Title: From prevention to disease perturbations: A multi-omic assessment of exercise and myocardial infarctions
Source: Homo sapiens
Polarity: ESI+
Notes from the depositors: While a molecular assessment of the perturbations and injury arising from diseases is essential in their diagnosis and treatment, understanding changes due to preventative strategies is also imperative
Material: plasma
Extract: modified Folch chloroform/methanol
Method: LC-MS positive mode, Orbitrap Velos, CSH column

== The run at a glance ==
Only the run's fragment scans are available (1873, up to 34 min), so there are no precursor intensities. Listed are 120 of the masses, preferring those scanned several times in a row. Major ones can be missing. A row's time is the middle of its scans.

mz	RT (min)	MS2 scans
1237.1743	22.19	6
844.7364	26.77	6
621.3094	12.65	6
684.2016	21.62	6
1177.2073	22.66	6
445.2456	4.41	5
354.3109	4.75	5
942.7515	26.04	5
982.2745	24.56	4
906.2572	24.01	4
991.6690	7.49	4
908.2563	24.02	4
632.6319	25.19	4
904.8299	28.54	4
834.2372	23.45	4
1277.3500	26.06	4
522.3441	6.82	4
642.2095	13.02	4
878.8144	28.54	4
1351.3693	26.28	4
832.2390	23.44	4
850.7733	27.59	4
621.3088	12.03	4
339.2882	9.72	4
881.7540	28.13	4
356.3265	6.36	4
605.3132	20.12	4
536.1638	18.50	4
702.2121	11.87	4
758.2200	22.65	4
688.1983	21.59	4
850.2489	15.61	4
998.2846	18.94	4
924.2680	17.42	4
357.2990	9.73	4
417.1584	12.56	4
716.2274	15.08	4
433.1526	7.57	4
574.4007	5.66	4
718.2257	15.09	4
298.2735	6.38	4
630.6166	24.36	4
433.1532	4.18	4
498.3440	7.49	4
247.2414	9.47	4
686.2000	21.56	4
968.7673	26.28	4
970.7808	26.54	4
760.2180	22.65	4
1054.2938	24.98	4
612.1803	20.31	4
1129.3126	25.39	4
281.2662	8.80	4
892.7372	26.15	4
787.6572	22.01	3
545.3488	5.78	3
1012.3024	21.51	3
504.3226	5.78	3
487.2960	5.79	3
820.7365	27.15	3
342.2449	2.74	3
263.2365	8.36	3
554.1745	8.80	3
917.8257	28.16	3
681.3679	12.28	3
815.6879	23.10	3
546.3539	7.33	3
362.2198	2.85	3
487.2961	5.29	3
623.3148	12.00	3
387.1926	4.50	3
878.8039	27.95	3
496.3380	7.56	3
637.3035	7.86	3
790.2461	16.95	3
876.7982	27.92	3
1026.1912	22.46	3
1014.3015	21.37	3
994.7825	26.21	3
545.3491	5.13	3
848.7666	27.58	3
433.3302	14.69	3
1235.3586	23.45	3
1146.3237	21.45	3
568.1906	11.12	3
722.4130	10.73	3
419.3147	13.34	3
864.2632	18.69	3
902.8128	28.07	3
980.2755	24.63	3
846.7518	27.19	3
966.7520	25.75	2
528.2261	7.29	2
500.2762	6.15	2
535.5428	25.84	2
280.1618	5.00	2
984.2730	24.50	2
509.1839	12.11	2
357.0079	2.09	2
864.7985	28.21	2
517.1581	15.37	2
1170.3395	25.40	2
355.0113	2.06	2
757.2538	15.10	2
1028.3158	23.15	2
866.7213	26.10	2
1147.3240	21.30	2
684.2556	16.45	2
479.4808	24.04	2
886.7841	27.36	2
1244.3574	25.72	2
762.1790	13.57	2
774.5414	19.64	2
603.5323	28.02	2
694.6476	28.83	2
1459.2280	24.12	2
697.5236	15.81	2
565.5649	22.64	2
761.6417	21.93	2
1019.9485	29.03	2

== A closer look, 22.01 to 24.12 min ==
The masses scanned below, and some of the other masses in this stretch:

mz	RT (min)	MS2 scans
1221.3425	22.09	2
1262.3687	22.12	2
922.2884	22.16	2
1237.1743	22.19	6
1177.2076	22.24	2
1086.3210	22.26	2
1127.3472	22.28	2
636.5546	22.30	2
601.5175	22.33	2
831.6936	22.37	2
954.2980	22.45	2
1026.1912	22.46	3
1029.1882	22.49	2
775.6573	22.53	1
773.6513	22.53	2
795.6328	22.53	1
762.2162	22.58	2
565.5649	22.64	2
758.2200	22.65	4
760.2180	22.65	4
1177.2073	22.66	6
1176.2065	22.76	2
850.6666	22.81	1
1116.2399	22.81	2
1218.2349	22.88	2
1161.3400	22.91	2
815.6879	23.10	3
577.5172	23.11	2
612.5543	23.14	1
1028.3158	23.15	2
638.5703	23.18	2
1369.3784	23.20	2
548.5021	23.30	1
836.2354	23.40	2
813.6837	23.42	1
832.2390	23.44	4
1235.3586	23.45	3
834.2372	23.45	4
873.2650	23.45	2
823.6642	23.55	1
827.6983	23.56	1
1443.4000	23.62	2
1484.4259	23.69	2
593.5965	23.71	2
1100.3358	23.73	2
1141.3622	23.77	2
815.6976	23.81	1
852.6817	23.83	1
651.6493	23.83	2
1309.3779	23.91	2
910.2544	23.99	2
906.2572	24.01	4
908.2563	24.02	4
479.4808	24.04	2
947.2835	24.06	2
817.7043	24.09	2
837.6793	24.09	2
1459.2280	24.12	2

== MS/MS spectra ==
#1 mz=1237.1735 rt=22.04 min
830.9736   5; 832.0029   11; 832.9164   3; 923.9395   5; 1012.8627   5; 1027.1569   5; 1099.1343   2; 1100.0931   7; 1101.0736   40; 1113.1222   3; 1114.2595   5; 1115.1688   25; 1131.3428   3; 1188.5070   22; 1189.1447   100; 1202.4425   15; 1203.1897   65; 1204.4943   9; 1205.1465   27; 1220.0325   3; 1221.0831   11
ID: Mass differences fit CH4O to 1205.1465, H2S to 1203.1897.

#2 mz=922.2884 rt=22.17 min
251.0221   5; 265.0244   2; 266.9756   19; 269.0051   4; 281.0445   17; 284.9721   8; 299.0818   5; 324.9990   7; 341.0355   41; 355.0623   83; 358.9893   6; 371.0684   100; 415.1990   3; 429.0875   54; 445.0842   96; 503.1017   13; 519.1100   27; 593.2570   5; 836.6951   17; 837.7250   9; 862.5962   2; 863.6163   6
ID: Reads as siloxane background ion. A better scan would help confirm this. Confidence 0.93.

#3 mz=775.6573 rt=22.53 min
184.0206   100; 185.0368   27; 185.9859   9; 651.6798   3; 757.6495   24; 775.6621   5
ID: Ion formula probably C44H90N2O6P+. What was isolated is the M+2 isotope of that ion.

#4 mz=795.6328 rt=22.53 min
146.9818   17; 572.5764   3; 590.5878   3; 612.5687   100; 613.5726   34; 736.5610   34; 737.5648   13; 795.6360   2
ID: Likely formula C44H89N2O6P ([M+Na]+, ion C44H89N2NaO6P+). Confidence 0.78.
Annotated peaks:
  146.9818: C2H5NaO4P+
  736.5610: C41H80NNaO6P+ (loss of C3H9N)
  795.6360: precursor

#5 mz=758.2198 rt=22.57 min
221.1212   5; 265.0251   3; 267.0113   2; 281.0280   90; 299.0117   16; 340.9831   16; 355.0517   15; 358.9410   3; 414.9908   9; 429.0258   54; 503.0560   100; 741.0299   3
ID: Reads as siloxane background ion. A better scan would help confirm this. Confidence 0.93.

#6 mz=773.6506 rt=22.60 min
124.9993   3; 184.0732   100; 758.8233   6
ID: Elutes with scan 4, and together they fit one molecule, C44H89N2O6P, as [M+Na]+ there and [M+H]+ here. Lipid: SM 39:1;O2 (C44H89N2O6P, [M+H]+).
Annotated peaks:
  184.0732: C5H15NO4P+

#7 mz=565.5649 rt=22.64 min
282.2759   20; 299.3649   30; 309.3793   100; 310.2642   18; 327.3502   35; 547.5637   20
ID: Ion formula C36H73N2O2+; adduct and structure open. A better scan would help confirm this. Much of the strong signal is not assigned to this ion.

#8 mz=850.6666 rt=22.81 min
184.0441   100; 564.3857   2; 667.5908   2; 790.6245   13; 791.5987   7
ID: Ion formula probably C50H93NO7P+. A better scan would help confirm this.

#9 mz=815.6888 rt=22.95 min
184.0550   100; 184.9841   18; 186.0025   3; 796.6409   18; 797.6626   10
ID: Ion formula probably C47H94N2O6P+. What was isolated is the M+2 isotope of that ion.

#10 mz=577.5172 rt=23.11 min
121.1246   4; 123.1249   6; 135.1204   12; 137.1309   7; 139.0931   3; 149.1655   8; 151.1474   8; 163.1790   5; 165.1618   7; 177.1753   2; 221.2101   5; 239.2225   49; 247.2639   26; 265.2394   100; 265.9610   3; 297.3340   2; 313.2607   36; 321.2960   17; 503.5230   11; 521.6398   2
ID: Ion formula probably C37H69O4+. Much of the strong signal is not assigned to this ion.

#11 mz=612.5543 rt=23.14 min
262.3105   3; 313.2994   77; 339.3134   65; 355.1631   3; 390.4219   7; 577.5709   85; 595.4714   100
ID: Ion formula probably C37H74NO5+. A better scan would help confirm this.

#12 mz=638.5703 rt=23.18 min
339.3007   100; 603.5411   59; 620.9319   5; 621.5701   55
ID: Ion formula probably C39H76NO5+.

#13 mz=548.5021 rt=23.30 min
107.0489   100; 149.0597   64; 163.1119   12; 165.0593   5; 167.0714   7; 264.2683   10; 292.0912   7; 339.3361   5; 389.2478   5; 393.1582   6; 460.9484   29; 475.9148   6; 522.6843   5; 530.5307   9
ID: [M+NH4]+ of C35H62O3; probably Irganox 1076, CCCCCCCCCCCCCCCCCCOC(=O)CCc1cc(C(C)(C)C)c(O)c(C(C)(C)C)c1 or a near isomer. Confidence 0.78. Likely class: Fatty Acyls. A better scan would help confirm this.
Annotated peaks:
  107.0489: C7H7O+
  149.0597: C9H9O2+
  163.1119: C11H15O+
  264.2683: C18H34N+

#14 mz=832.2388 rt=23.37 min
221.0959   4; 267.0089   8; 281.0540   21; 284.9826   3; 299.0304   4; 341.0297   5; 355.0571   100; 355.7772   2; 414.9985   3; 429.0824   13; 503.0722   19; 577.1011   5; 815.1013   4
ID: Reads as siloxane background ion. A better scan would help confirm this. Confidence 0.93.

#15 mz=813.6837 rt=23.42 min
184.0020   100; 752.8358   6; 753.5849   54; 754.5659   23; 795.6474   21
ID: Ion formula probably C47H94N2O6P+. A better scan would help confirm this.

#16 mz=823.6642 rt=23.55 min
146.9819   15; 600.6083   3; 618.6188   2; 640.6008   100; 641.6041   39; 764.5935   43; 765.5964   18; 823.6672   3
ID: Likely formula C46H93N2O6P ([M+Na]+, ion C46H93N2NaO6P+). Confidence 0.89. Likely class: Sphingolipids.
Annotated peaks:
  146.9819: C2H5NaO4P+
  764.5935: C43H84NNaO6P+ (loss of C3H9N)
  823.6672: precursor

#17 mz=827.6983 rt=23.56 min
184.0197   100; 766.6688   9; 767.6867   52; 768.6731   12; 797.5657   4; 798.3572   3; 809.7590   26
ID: Ion formula probably C48H96N2O6P+. A better scan would help confirm this.

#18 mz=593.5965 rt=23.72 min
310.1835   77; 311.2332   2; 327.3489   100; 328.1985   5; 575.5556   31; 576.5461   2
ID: Ion formula probably C38H77N2O2+. Much of the strong signal is not assigned to this ion.

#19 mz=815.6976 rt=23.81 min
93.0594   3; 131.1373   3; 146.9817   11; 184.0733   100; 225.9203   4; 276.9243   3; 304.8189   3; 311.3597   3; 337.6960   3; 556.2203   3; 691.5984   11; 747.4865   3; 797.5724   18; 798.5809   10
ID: Ion formula probably C47H96N2O6P+. A better scan would help confirm this. Confidence 0.88.
Annotated peaks:
  184.0733: C5H15NO4P+
  691.5984: C40H84O6P+

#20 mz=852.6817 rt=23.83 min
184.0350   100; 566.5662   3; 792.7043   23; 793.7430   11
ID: Ion formula probably C50H95NO7P+. A better scan would help confirm this.

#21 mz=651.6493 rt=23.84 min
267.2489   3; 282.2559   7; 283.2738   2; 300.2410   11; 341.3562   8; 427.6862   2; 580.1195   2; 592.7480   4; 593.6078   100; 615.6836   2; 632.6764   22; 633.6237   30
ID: Reads as inorganic or metal-containing ion. A better scan would help confirm this. Confidence 0.78.

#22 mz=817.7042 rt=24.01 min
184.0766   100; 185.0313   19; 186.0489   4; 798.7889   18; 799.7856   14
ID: Ion formula probably C47H96N2O6P+. What was isolated is the M+2 isotope of that ion. Confidence 0.58.

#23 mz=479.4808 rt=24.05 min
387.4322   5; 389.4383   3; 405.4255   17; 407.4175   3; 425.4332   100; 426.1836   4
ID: Ion formula probably C32H63O2+. Another ion of the same compound would help confirm this. Confidence 0.60.
Annotated peaks:
  425.4332: C28H57O2+ (loss of C4H6)

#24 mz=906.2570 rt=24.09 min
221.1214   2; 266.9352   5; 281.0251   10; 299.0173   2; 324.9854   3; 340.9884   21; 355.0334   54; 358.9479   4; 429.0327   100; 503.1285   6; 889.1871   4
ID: Reads as siloxane background ion. A better scan would help confirm this. Confidence 0.93.

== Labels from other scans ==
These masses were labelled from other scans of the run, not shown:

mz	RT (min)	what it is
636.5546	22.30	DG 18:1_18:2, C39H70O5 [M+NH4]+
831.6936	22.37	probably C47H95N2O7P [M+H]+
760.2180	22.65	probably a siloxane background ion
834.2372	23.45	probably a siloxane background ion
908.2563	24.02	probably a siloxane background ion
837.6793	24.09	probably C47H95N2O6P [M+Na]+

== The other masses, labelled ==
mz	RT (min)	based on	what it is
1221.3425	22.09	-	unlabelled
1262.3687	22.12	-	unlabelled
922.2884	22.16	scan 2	probably a siloxane background ion
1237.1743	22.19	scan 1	unlabelled
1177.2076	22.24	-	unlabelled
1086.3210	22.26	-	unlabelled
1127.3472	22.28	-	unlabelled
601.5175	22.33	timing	probably [M+H-H2O]+ of the molecule that gives 636.5546 (DG 18:1_18:2)
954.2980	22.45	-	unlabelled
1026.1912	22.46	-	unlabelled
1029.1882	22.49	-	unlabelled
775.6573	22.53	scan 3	perhaps an isotope peak of C44H90N2O6P+
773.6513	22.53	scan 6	SM 39:1;O2, C44H89N2O6P [M+H]+
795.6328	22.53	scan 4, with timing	probably [M+Na]+ of the molecule that gives 773.6513 (SM 39:1;O2)
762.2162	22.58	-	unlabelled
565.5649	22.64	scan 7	probably C36H73N2O2+ (the spectrum may be mixed)
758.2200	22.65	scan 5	probably a siloxane background ion
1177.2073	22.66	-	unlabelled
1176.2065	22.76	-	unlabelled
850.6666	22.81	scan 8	tentatively C50H93NO7P+
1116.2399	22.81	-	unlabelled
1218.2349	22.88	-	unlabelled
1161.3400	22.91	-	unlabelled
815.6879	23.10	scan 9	perhaps an isotope peak of C47H94N2O6P+
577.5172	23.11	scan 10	tentatively C37H69O4+ (the spectrum may be mixed)
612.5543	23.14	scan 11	tentatively C37H74NO5+
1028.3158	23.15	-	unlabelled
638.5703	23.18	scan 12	tentatively C39H76NO5+
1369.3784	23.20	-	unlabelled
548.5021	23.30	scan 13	likely Irganox 1076 or an isomer, C35H62O3 [M+NH4]+, usually a lab contaminant
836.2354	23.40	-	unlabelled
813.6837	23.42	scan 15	tentatively C47H94N2O6P+
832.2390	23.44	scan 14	probably a siloxane background ion
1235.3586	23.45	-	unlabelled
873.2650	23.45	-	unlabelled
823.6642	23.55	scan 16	probably C46H93N2O6P [M+Na]+
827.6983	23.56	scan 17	tentatively C48H96N2O6P+
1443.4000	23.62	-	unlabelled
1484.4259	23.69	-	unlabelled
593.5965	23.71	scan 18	tentatively C38H77N2O2+ (the spectrum may be mixed)
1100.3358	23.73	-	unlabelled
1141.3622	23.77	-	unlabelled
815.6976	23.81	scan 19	tentatively C47H96N2O6P+
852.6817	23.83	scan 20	tentatively C50H95NO7P+
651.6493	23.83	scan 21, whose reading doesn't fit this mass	unlabelled
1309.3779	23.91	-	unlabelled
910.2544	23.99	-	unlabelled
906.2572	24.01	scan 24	probably a siloxane background ion
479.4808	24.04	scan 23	tentatively C32H63O2+
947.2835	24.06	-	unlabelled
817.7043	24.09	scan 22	perhaps an isotope peak of C47H96N2O6P+
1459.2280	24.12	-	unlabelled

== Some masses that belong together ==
- At 22.30 min, 2 masses probably come from one molecule, DG 18:1_18:2 (C39H70O5): 636.5546 [M+NH4]+ and 601.5175 [M+H-H2O]+.
- At 22.53 min, 2 masses probably come from one molecule, SM 39:1;O2 (C44H89N2O6P): 773.6513 [M+H]+ and 795.6328 [M+Na]+.